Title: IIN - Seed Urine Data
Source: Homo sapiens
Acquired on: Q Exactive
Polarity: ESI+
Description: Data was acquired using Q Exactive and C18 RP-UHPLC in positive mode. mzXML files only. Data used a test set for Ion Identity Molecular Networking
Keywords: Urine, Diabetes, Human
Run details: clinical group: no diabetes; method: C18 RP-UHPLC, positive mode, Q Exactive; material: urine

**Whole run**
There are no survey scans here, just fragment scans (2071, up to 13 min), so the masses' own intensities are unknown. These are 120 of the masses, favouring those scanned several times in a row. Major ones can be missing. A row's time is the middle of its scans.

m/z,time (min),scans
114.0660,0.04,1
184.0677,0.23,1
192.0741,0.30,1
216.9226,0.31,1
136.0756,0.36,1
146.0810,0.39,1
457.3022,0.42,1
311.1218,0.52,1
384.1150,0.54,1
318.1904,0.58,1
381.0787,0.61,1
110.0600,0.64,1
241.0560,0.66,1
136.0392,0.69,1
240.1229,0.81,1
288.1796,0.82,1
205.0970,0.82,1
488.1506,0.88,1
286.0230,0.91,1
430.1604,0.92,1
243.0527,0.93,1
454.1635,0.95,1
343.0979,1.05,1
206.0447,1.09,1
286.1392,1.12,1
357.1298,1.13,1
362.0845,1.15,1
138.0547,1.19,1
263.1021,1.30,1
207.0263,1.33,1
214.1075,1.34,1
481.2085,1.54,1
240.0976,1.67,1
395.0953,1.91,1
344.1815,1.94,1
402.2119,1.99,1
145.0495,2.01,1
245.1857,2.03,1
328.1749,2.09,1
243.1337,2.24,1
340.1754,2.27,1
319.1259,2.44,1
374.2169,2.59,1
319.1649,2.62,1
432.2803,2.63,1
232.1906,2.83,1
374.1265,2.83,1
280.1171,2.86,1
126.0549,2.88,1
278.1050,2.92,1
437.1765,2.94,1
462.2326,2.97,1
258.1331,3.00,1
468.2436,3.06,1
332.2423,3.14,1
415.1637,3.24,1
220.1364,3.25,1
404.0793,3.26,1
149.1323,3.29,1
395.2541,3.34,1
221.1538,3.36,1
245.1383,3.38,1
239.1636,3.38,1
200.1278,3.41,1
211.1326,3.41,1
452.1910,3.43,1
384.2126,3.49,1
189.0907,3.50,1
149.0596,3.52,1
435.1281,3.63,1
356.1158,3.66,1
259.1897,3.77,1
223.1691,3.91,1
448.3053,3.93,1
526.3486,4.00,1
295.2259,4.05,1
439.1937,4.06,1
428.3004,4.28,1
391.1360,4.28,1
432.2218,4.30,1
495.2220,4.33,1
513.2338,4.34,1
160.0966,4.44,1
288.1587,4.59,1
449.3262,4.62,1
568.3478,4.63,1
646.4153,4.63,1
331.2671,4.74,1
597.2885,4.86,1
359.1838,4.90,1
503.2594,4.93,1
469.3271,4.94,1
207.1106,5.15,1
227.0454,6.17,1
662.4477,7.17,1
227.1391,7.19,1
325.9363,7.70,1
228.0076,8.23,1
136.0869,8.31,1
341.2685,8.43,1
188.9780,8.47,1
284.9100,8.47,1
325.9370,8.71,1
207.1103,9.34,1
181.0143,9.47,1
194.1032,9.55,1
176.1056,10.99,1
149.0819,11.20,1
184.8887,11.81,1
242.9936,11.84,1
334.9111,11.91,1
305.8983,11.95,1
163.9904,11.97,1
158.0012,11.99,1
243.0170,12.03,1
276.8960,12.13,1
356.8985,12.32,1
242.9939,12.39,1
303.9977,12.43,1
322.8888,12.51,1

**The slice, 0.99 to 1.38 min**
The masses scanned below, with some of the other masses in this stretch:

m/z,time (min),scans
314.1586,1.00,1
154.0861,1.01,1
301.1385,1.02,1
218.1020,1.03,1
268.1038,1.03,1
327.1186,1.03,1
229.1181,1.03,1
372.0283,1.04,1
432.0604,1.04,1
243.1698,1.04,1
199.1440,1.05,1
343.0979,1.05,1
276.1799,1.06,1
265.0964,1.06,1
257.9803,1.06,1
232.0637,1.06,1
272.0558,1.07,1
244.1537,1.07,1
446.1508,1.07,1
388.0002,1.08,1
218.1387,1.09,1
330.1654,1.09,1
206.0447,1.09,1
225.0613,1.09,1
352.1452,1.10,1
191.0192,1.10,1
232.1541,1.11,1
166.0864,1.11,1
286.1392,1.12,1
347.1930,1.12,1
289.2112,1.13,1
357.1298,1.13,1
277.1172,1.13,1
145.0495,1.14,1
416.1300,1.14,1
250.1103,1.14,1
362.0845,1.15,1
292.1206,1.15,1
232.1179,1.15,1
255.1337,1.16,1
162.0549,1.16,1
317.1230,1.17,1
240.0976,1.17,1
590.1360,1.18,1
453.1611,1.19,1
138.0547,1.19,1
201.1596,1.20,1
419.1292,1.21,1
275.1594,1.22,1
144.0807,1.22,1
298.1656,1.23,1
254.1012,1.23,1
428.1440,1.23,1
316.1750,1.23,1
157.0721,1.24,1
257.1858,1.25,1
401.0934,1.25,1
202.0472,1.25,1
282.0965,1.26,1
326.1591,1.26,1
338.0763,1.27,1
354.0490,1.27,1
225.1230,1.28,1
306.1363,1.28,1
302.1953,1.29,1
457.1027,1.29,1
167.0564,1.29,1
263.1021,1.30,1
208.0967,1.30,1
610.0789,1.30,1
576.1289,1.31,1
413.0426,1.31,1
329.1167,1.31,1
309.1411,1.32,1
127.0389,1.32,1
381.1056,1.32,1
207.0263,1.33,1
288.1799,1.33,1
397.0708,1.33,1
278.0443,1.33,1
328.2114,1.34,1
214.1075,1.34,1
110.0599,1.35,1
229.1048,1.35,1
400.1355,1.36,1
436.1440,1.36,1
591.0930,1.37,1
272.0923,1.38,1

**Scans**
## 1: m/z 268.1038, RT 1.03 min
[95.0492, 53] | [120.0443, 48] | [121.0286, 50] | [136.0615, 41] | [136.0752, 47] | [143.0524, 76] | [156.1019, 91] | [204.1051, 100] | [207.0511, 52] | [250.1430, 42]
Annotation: Ion formula probably C10H14N5O4+. The call may need more than this one scan.
Assigned peaks:
  207.0511 C8H7N4O3+ (loss of C2H7NO)
  156.1019 C8H14NO2+
  136.0752 C8H10NO+
  136.0615 C5H6N5+
  121.0286 C7H5O2+
  120.0443 C7H6NO+
  95.0492 C6H7O+
Structure candidates for C10H13N5O4 [M+H]+, most likely first:
  28% Adenosine, Nc1ncnc2c1ncn2C1OC(CO)C(O)C1O
  72% something else

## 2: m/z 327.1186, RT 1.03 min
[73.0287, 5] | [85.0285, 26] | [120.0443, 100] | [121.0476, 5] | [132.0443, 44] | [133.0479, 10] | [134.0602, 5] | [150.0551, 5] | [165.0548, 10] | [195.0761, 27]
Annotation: Likely formula C14H18N2O7 ([M+H]+, ion C14H19N2O7+).
Assigned peaks:
  195.0761 C9H11N2O3+
  165.0548 C9H9O3+
  150.0551 C8H8NO2+
  134.0602 C8H8NO+
  132.0443 C8H6NO+
  120.0443 C7H6NO+
  85.0285 C4H5O2+
  73.0287 C3H5O2+

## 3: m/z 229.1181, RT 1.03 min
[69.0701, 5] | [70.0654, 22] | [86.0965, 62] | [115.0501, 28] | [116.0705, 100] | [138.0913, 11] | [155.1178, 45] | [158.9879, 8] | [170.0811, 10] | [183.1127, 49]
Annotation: Likely formula C10H16N2O4 ([M+H]+, ion C10H17N2O4+).
Assigned peaks:
  183.1127 C9H15N2O2+ (loss of CH2O2)
  170.0811 C8H12NO3+ (loss of C2H5NO)
  155.1178 C8H15N2O+ (loss of C2H2O3)
  138.0913 C8H12NO+ (loss of C2H5NO3)
  116.0705 C5H10NO2+
  115.0501 C4H7N2O2+
  86.0965 C5H12N+
  70.0654 C4H8N+
  69.0701 C5H9+

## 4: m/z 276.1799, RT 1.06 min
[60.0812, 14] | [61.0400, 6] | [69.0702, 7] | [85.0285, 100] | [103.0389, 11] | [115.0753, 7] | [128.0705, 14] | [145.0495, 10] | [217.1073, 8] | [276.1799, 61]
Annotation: acylcarnitine; CAR 6:0;O; C13H25NO5; [M+H]+. Only the carbons, unsaturation and extra oxygens of the chain are known.
Assigned peaks:
  276.1799 precursor
  217.1073 C10H17O5+ (loss of C3H9N)
  145.0495 C6H9O4+
  128.0705 C6H10NO2+
  115.0753 C6H11O2+
  103.0389 C4H7O3+
  85.0285 C4H5O2+
  69.0702 C5H9+
  60.0812 C3H10N+

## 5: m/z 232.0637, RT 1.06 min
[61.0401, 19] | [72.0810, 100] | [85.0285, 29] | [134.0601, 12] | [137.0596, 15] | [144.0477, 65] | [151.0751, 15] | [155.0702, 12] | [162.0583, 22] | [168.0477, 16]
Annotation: The ion is C9H14NO4S+.
Assigned peaks:
  168.0477 C8H10NOS+ (loss of CH2O2 + H2O)
  162.0583 C6H12NO2S+ (loss of C3H2O2)
  155.0702 C8H11O3+ (loss of CH3NOS)
  151.0751 C9H11O2+ (loss of H3NO2S)
  144.0477 C6H10NOS+ (loss of C3H4O3)
  137.0596 C8H9O2+ (loss of CH5NO2S)
  134.0601 C8H8NO+
  85.0285 C4H5O2+
  72.0810 C4H10N+
Structure candidates for C9H15NO5S [M+H-H2O]+, most likely first:
  7% CC(=O)NC(CSCC(C)C(=O)O)C(=O)O
  3% CC(=O)NC(CSCCCC(=O)O)C(=O)O (in silico)
  90% something else

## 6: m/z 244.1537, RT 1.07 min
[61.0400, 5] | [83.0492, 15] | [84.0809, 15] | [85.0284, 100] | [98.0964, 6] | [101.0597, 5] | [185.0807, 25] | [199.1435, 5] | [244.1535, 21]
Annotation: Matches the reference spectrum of CAR 5:1: C12H22NO4, ion [M]+. Double-bond position and branching are not determined.
Assigned peaks:
  244.1535 precursor
  185.0807 C9H13O4+ (loss of C3H9N)
  101.0597 C5H9O2+
  85.0284 C4H5O2+
  83.0492 C5H7O+

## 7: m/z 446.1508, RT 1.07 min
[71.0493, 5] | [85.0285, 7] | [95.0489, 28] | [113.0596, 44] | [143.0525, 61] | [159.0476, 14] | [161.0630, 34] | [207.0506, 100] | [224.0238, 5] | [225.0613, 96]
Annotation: Small ions: 113.0596 C6H9O2+, 85.0285 C4H5O2+. No formula scored well. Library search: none.

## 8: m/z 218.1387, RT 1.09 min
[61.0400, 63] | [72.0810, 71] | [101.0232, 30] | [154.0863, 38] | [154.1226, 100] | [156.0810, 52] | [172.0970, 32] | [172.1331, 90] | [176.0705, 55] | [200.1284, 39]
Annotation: The ion is C10H20NO4+.
Assigned peaks:
  200.1284 C10H18NO3+ (loss of H2O)
  172.1331 C9H18NO2+ (loss of CH2O2)
  172.0970 C8H14NO3+ (loss of C2H6O)
  154.1226 C9H16NO+ (loss of CH2O2 + H2O)
  154.0863 C8H12NO2+
  101.0232 C4H5O3+
  72.0810 C4H10N+

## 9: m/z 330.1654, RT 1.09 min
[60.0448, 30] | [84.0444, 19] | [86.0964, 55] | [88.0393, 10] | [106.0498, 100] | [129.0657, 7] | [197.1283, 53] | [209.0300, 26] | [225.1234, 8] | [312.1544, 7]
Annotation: The ion is C14H24N3O6+.
Assigned peaks:
  312.1544 C14H22N3O5+ (loss of H2O)
  225.1234 C11H17N2O3+
  197.1283 C10H17N2O2+
  129.0657 C5H9N2O2+
  106.0498 C3H8NO3+
  88.0393 C3H6NO2+
  86.0964 C5H12N+
  84.0444 C4H6NO+
  60.0448 C2H6NO+
Structure candidates, most likely first:
  12% Glu-Leu-Ser, CC(C)CC(NC(=O)C(N)CCC(=O)O)C(=O)NC(CO)C(=O)O as [M+H-H2O]+
  7% CC(C)CC(NC(=O)C1CCC(=O)N1)C(=O)NC(CO)C(=O)O as [M+H]+ (in silico)
  4% Glu-Ile-Ser, CCC(C)C(NC(=O)C(N)CCC(=O)O)C(=O)NC(CO)C(=O)O as [M+H-H2O]+
  77% something else

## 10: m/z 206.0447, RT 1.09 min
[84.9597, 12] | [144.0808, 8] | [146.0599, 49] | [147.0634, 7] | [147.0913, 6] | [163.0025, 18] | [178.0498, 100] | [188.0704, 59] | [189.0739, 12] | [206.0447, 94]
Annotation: Likely formula C10H7NO4 ([M+H]+, ion C10H8NO4+).
Assigned peaks:
  206.0447 precursor
  178.0498 C9H8NO3+ (loss of CO)
Structure candidates for C10H7NO4 [M+H]+, most likely first:
  22% xanthurenic acid, O=C(O)c1cc(O)c2cccc(O)c2n1
  4% 6-hydroxykynurenic acid, O=C(O)c1cc(=O)c2cc(O)ccc2[nH]1
  74% something else

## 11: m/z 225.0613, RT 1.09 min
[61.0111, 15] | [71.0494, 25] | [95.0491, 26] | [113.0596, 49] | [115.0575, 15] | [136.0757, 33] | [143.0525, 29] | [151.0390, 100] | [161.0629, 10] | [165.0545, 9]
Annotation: No formula scored well. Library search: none.

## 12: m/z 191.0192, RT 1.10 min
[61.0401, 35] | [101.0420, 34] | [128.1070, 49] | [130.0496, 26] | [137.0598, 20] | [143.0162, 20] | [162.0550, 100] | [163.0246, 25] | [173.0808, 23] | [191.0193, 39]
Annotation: Mass differences fit CO to 163.0246, CH4S to 143.0162. No formula scored well. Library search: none.

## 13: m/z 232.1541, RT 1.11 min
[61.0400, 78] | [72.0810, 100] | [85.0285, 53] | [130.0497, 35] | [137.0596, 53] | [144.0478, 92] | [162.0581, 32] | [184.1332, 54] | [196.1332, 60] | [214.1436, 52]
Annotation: The ion is C11H22NO4+.
Assigned peaks:
  214.1436 C11H20NO3+ (loss of H2O)
  196.1332 C11H18NO2+ (loss of 2 H2O)
  184.1332 C10H18NO2+ (loss of CH4O2)
  137.0596 C8H9O2+
  130.0497 C5H8NO3+
  85.0285 C4H5O2+
  72.0810 C4H10N+

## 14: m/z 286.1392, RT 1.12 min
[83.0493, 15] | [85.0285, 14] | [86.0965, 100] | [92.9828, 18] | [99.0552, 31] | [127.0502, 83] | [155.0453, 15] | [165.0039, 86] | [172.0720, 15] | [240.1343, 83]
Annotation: The ion is C12H20N3O5+.
Assigned peaks:
  240.1343 C11H18N3O3+ (loss of CH2O2)
  172.0720 C6H10N3O3+
  155.0453 C6H7N2O3+
  127.0502 C5H7N2O2+
  99.0552 C4H7N2O+
  86.0965 C5H12N+
  85.0285 C4H5O2+
  83.0493 C5H7O+

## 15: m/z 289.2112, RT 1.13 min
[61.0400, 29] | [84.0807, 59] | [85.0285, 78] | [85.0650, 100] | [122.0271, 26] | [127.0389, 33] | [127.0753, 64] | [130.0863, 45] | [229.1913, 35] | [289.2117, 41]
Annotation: Ion formula probably C14H29N2O4+.
Assigned peaks:
  289.2117 precursor
  229.1913 C12H25N2O2+ (loss of C2H4O2)
  130.0863 C6H12NO2+
  127.0753 C7H11O2+
  127.0389 C6H7O3+
  85.0650 C5H9O+
  85.0285 C4H5O2+
  84.0807 C5H10N+

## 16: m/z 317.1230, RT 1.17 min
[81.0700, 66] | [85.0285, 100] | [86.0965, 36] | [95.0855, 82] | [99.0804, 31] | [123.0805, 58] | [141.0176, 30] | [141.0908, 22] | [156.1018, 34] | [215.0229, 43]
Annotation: Mass differences fit C6H8O6 to 141.0908. Small ions: 156.1018 C8H14NO2+, 141.0908 C8H13O2+, 123.0805 C8H11O+, 99.0804 C6H11O+, 95.0855 C7H11+, 86.0965 C5H12N+, 85.0285 C4H5O2+, 81.0700 C6H9+. No formula scored well. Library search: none.

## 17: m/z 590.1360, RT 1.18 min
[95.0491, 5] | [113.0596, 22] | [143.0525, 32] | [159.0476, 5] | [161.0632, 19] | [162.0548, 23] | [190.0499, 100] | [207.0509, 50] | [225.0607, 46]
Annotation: Small ions: 113.0596 C6H9O2+, 95.0491 C6H7O+. Tentative formulas, best first: C31H23F3N3O4S+ 0.36. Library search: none.

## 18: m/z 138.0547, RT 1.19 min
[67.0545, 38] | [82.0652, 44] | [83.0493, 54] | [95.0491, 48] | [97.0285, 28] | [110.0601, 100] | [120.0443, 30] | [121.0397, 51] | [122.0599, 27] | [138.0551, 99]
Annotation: The ion is C7H8NO2+.
Assigned peaks:
  138.0551 precursor
  120.0443 C7H6NO+ (loss of H2O)
  110.0601 C6H8NO+ (loss of CO)
  97.0285 C5H5O2+ (loss of C2H3N)
  95.0491 C6H7O+ (loss of HNCO)
  83.0493 C5H7O+ (loss of C2HNO)
  82.0652 C5H8N+ (loss of C2O2)
  67.0545 C5H7+ (loss of C2HNO2)

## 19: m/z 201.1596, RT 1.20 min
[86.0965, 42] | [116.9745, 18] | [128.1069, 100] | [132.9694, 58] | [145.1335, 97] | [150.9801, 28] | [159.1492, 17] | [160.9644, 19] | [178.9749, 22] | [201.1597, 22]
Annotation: Likely formula C10H20N2O2 ([M+H]+, ion C10H21N2O2+).
Assigned peaks:
  201.1597 precursor
  159.1492 C8H19N2O+ (loss of C2H2O)
  145.1335 C7H17N2O+ (loss of C3H4O)
  128.1069 C7H14NO+ (loss of C3H7NO)
  86.0965 C5H12N+

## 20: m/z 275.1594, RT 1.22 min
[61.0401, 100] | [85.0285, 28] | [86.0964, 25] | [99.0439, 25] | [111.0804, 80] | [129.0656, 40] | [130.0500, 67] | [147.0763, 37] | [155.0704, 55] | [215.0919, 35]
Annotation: Likely formula C12H22N2O5 ([M+H]+, ion C12H23N2O5+).
Assigned peaks:
  215.0919 C10H15O5+ (loss of C2H8N2)
  155.0704 C8H11O3+
  147.0763 C5H11N2O3+
  130.0500 C5H8NO3+
  129.0656 C5H9N2O2+
  111.0804 C7H11O+
  99.0439 C5H7O2+
  86.0964 C5H12N+
  85.0285 C4H5O2+
Structure candidates for C12H22N2O5 [M+H]+, most likely first:
  6% N(2)-(3-hydroxy-3-methylhexanoyl)-glutamine, CCCC(C)(O)CC(=O)NC(CCC(N)=O)C(=O)O
  4% 5-amino-2-(3-hydroxyheptanoylamino)-5-oxopentanoic acid, CCCCC(O)CC(=O)NC(CCC(N)=O)C(=O)O (in silico)
  90% something else

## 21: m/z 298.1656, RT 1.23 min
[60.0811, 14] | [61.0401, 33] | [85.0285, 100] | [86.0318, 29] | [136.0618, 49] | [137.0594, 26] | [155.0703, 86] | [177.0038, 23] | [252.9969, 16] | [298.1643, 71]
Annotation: Likely formula C15H23NO5 ([M+H]+, ion C15H24NO5+). A better scan would help confirm this.
Assigned peaks:
  298.1643 precursor
  155.0703 C8H11O3+
  137.0594 C8H9O2+
  85.0285 C4H5O2+
  60.0811 C3H10N+

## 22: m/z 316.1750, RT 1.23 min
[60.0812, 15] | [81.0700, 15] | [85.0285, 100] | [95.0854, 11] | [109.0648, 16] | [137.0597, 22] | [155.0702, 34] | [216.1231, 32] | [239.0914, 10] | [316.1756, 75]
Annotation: acylcarnitine; CAR 8:2;O2; C15H25NO6; [M+H]+.
Assigned peaks:
  316.1756 precursor
  239.0914 C12H15O5+
  216.1231 C10H18NO4+
  155.0702 C8H11O3+
  137.0597 C8H9O2+
  109.0648 C7H9O+
  95.0854 C7H11+
  85.0285 C4H5O2+
  81.0700 C6H9+
  60.0812 C3H10N+

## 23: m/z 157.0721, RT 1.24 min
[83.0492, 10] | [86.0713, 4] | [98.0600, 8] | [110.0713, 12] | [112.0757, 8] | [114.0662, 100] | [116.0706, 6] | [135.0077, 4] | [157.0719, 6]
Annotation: The ion is C5H9N4O2+.
Assigned peaks:
  157.0719 precursor
  114.0662 C4H8N3O+ (loss of HNCO)
  86.0713 C3H8N3+ (loss of C2HNO2)

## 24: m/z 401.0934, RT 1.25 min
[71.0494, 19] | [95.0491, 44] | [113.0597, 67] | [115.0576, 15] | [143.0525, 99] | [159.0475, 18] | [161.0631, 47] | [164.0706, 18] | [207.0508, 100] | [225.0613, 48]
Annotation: Mass differences fit C6H8O6 to 225.0613. Small ions: 113.0597 C6H9O2+, 95.0491 C6H7O+, 71.0494 C4H7O+. No formula scored well. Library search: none.

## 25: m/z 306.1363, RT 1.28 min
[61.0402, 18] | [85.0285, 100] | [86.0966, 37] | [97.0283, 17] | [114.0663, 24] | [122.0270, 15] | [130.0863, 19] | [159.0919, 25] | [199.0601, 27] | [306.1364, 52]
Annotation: Small ions: 159.0919 C10H11N2+, 130.0863 C6H12NO2+, 114.0663 C4H8N3O+, 97.0283 C5H5O2+, 86.0966 C5H12N+, 85.0285 C4H5O2+. No formula scored well. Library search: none.

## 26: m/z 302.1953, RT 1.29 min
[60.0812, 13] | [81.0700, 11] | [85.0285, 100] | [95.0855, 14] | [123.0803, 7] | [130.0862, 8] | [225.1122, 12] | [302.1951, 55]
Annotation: [M+H]+ of CAR 8:1;O, C15H27NO5 (rule-based lipid annotation). Only the carbons, unsaturation and extra oxygens of the chain are known.
Assigned peaks:
  302.1951 precursor
  225.1122 C12H17O4+
  130.0862 C6H12NO2+
  123.0803 C8H11O+
  95.0855 C7H11+
  85.0285 C4H5O2+
  81.0700 C6H9+
  60.0812 C3H10N+

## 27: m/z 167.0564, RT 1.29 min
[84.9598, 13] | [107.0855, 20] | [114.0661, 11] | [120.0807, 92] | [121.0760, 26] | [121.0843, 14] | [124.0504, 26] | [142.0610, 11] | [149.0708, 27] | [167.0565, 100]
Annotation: Likely formula C6H6N4O2 ([M+H]+, ion C6H7N4O2+). Much of the strong signal is not assigned to this ion.

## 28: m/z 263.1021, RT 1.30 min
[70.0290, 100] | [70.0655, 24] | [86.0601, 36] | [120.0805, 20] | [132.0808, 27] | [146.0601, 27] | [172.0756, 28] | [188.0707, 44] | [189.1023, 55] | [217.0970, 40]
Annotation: Likely formula C13H14N2O4 ([M+H]+, ion C13H15N2O4+). A better scan would help confirm this.
Assigned peaks:
  217.0970 C12H13N2O2+ (loss of CH2O2)
  189.1023 C11H13N2O+ (loss of C2H2O3)
  188.0707 C11H10NO2+ (loss of C2H5NO2)
  172.0756 C11H10NO+ (loss of C2H5NO3)
  146.0601 C9H8NO+
  132.0808 C9H10N+
  120.0805 C8H10N+
  86.0601 C4H8NO+
  70.0655 C4H8N+
  70.0290 C3H4NO+
Structure candidates for C13H14N2O4 [M+H]+, most likely first:
  17% O=C(O)CC1NC(=O)C(Cc2ccccc2)NC1=O
  3% 2-(3-amino-2,5-dioxopyrrolidin-1-yl)-3-phenylpropanoic acid, NC1CC(=O)N(C(Cc2ccccc2)C(=O)O)C1=O
  3% 6-amino-3-benzyl-1,4-oxazocane-2,5,8-trione, NC1CC(=O)OC(=O)C(Cc2ccccc2)NC1=O
  3% 5-benzyl-1-methyl-3,6-dioxopiperazine-2-carboxylic acid, CN1C(=O)C(Cc2ccccc2)NC(=O)C1C(=O)O
  74% something else

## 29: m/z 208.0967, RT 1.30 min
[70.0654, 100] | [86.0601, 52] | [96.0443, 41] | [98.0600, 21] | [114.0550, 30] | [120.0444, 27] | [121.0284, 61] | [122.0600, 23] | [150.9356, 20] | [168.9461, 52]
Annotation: Ion formula probably C11H14NO3+.
Assigned peaks:
  122.0600 C7H8NO+ (loss of C4H6O2)
  121.0284 C7H5O2+ (loss of C4H9NO)
  120.0444 C7H6NO+ (loss of C4H8O2)
  114.0550 C5H8NO2+ (loss of C6H6O)
  98.0600 C5H8NO+
  96.0443 C5H6NO+
  86.0601 C4H8NO+
  70.0654 C4H8N+

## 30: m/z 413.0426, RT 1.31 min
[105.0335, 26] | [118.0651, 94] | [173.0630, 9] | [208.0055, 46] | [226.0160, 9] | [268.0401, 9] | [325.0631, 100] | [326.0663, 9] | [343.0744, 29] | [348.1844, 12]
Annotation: Probably not a sample metabolite as such: iron adduct ion, FeC18H17N2O6+.

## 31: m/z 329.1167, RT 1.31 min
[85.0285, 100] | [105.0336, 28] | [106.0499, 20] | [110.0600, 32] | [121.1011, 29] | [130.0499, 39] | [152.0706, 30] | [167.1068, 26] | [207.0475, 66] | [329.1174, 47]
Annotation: Likely formula C14H20N2O5S ([M+H]+, ion C14H21N2O5S+).
Assigned peaks:
  329.1174 precursor
  207.0475 C11H11O2S+
  167.1068 C10H15O2+
  152.0706 C8H10NO2+
  130.0499 C5H8NO3+
  121.1011 C9H13+
  110.0600 C6H8NO+
  106.0499 C3H8NO3+
  105.0336 C7H5O+
  85.0285 C4H5O2+

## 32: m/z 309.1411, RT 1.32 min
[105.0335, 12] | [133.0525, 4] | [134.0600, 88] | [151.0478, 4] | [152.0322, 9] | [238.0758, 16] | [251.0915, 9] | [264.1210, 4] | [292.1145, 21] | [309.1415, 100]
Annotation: Likely formula C13H22N2O5 ([M+Na]+, ion C13H22N2NaO5+).
Assigned peaks:
  309.1415 precursor
  292.1145 C13H19NNaO5+ (loss of NH3)
  264.1210 C12H19NNaO4+ (loss of CH3NO)
  152.0322 C5H7NNaO3+
  151.0478 C5H8N2NaO2+
  134.0600 C8H8NO+
  105.0335 C7H5O+

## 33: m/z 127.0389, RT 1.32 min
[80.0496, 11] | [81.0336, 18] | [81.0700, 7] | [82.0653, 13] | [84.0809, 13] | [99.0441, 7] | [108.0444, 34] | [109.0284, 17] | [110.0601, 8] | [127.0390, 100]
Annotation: Mass differences fit H2O to 109.0284, CO to 99.0441, CH2O2 to 81.0336. Small ions: 109.0284 C6H5O2+, 99.0441 C5H7O2+, 81.0336 C5H5O+. No formula scored well. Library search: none.

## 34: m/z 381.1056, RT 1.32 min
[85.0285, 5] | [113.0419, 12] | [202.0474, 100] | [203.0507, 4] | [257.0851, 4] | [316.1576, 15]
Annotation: The ion is C18H18N2NaO6+. A better scan would help confirm this.
Assigned peaks:
  202.0474 C9H9NNaO3+
  85.0285 C4H5O2+

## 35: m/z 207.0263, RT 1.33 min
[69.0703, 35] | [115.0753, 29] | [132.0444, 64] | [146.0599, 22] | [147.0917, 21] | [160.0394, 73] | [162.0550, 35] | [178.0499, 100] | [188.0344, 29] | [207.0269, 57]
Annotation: Ion formula probably C8H8NaO5+. This ion alone may not settle the call. Much of the strong signal is not assigned to this ion.

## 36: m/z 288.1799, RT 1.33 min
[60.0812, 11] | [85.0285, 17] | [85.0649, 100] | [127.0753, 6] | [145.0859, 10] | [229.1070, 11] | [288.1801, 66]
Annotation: Likely formula C14H25NO5 ([M+H]+, ion C14H26NO5+).
Assigned peaks:
  288.1801 precursor
  229.1070 C11H17O5+ (loss of C3H9N)
  145.0859 C7H13O3+
  127.0753 C7H11O2+
  85.0649 C5H9O+
  85.0285 C4H5O2+
  60.0812 C3H10N+
Structure candidates for C14H25NO5 [M+H]+, most likely first:
  9% C[N+](C)(C)CC(CC(=O)[O-])OC(=O)CC1CCCCO1 (in silico)
  91% something else

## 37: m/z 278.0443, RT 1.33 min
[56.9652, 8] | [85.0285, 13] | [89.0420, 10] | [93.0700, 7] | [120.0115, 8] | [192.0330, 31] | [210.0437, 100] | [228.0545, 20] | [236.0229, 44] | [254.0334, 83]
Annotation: Small ions: 93.0700 C7H9+, 85.0285 C4H5O2+. No formula scored well. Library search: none.

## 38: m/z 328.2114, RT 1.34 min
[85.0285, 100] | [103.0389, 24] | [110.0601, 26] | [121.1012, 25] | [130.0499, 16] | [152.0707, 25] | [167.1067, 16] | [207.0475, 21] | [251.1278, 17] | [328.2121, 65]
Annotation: acylcarnitine; CAR 10:2;O; C17H29NO5; [M+H]+.
Assigned peaks:
  328.2121 precursor
  251.1278 C14H19O4+
  167.1067 C10H15O2+
  152.0707 C8H10NO2+
  130.0499 C5H8NO3+
  121.1012 C9H13+
  110.0601 C6H8NO+
  103.0389 C4H7O3+
  85.0285 C4H5O2+

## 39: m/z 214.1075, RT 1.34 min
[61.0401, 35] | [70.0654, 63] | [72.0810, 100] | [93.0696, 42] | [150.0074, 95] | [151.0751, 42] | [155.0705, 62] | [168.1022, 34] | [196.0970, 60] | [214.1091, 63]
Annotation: Mass differences fit H2O to 196.0970, CH2O2 to 168.1022. Small ions: 168.1022 C9H14NO2+, 155.0705 C8H11O3+, 93.0696 C7H9+, 72.0810 C4H10N+, 70.0654 C4H8N+. No formula scored well. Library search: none.

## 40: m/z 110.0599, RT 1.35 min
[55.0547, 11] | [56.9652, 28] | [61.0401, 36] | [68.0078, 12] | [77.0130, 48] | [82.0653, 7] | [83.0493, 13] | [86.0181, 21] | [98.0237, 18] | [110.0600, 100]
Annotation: Ion formula probably C6H8NO+. Much of the strong signal is not assigned to this ion.

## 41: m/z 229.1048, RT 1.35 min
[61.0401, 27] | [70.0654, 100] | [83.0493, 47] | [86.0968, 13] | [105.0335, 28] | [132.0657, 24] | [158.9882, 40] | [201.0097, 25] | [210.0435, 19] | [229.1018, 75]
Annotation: Small ions: 86.0968 C5H12N+, 70.0654 C4H8N+. No formula scored well. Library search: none.

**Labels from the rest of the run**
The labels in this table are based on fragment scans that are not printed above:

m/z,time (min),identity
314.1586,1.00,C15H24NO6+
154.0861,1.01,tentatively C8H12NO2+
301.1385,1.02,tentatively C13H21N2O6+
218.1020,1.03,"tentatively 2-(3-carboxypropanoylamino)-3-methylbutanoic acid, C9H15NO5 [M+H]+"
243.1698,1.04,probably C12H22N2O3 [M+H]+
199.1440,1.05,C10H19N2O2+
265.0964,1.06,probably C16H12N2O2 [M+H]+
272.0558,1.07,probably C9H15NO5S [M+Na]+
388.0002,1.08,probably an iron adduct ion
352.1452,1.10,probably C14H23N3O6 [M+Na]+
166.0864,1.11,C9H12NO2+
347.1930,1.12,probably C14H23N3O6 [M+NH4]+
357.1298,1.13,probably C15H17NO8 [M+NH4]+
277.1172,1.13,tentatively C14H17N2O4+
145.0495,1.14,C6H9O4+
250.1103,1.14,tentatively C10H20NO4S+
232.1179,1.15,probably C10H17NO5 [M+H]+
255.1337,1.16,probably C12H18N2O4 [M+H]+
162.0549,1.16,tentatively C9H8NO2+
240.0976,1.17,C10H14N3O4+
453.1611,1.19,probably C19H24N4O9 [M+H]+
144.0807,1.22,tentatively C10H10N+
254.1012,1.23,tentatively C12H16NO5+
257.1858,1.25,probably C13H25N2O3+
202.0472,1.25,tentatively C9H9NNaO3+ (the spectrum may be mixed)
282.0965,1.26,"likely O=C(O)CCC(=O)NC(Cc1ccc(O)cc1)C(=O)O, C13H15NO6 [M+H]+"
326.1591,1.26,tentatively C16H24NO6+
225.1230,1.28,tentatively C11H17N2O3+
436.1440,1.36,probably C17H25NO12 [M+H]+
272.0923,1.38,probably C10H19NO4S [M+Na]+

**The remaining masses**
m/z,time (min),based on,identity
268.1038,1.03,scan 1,tentatively C10H14N5O4+
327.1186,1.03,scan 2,probably C14H18N2O7 [M+H]+
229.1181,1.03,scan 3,probably C10H16N2O4 [M+H]+
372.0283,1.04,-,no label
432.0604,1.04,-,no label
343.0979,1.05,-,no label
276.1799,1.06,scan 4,"CAR 6:0;O, C13H25NO5 [M+H]+"
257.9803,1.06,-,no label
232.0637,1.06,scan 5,C9H14NO4S+
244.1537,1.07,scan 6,"putatively CAR 5:1, C12H22NO4 [M]+"
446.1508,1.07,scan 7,no label
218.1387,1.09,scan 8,C10H20NO4+
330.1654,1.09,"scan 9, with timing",probably [M+H]+ of the molecule that gives 347.1930 (C14H23N3O6)
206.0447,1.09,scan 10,probably C10H7NO4 [M+H]+
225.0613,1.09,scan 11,no label
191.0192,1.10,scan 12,no label
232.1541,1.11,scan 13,C11H22NO4+
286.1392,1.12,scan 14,C12H20N3O5+
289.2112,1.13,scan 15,tentatively C14H29N2O4+
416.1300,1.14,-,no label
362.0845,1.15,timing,probably [M+Na]+ of the molecule that gives 357.1298 (C15H17NO8)
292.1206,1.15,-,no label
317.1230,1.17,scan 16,no label
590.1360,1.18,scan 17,no label
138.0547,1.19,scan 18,C7H8NO2+
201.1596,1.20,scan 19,probably C10H20N2O2 [M+H]+
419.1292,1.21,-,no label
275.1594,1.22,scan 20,probably C12H22N2O5 [M+H]+
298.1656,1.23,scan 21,probably C15H23NO5 [M+H]+
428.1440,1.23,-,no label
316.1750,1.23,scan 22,"CAR 8:2;O2, C15H25NO6 [M+H]+"
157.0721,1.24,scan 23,C5H9N4O2+
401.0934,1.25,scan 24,no label
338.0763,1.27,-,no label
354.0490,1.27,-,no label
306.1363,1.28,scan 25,no label
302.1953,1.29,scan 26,"CAR 8:1;O, C15H27NO5 [M+H]+"
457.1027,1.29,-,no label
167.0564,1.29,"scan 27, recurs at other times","probably C6H6N4O2 [M+H]+ (the spectrum may be mixed) (perhaps background, or a peak's tail)"
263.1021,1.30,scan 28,probably C13H14N2O4 [M+H]+
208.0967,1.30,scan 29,tentatively C11H14NO3+
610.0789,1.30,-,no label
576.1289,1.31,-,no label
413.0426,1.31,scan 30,probably an iron adduct ion
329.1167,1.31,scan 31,probably C14H20N2O5S [M+H]+
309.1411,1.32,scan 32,probably C13H22N2O5 [M+Na]+
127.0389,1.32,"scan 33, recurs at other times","no label (perhaps background, or a peak's tail)"
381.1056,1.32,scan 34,probably C18H18N2NaO6+
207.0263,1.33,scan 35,tentatively C8H8NaO5+ (the spectrum may be mixed)
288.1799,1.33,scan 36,probably C14H25NO5 [M+H]+
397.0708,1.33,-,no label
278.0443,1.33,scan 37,no label
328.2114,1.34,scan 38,"CAR 10:2;O, C17H29NO5 [M+H]+"
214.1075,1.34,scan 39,no label
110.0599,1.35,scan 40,tentatively C6H8NO+ (the spectrum may be mixed)
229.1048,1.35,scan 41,no label
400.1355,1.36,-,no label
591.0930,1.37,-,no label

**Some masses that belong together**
- At 1.12 min, 2 masses probably come from one molecule, C14H23N3O6: 347.1930 [M+NH4]+ and 330.1654 [M+H]+.
- At 1.13 min, 2 masses probably come from one molecule, C15H17NO8: 357.1298 [M+NH4]+ and 362.0845 [M+Na]+.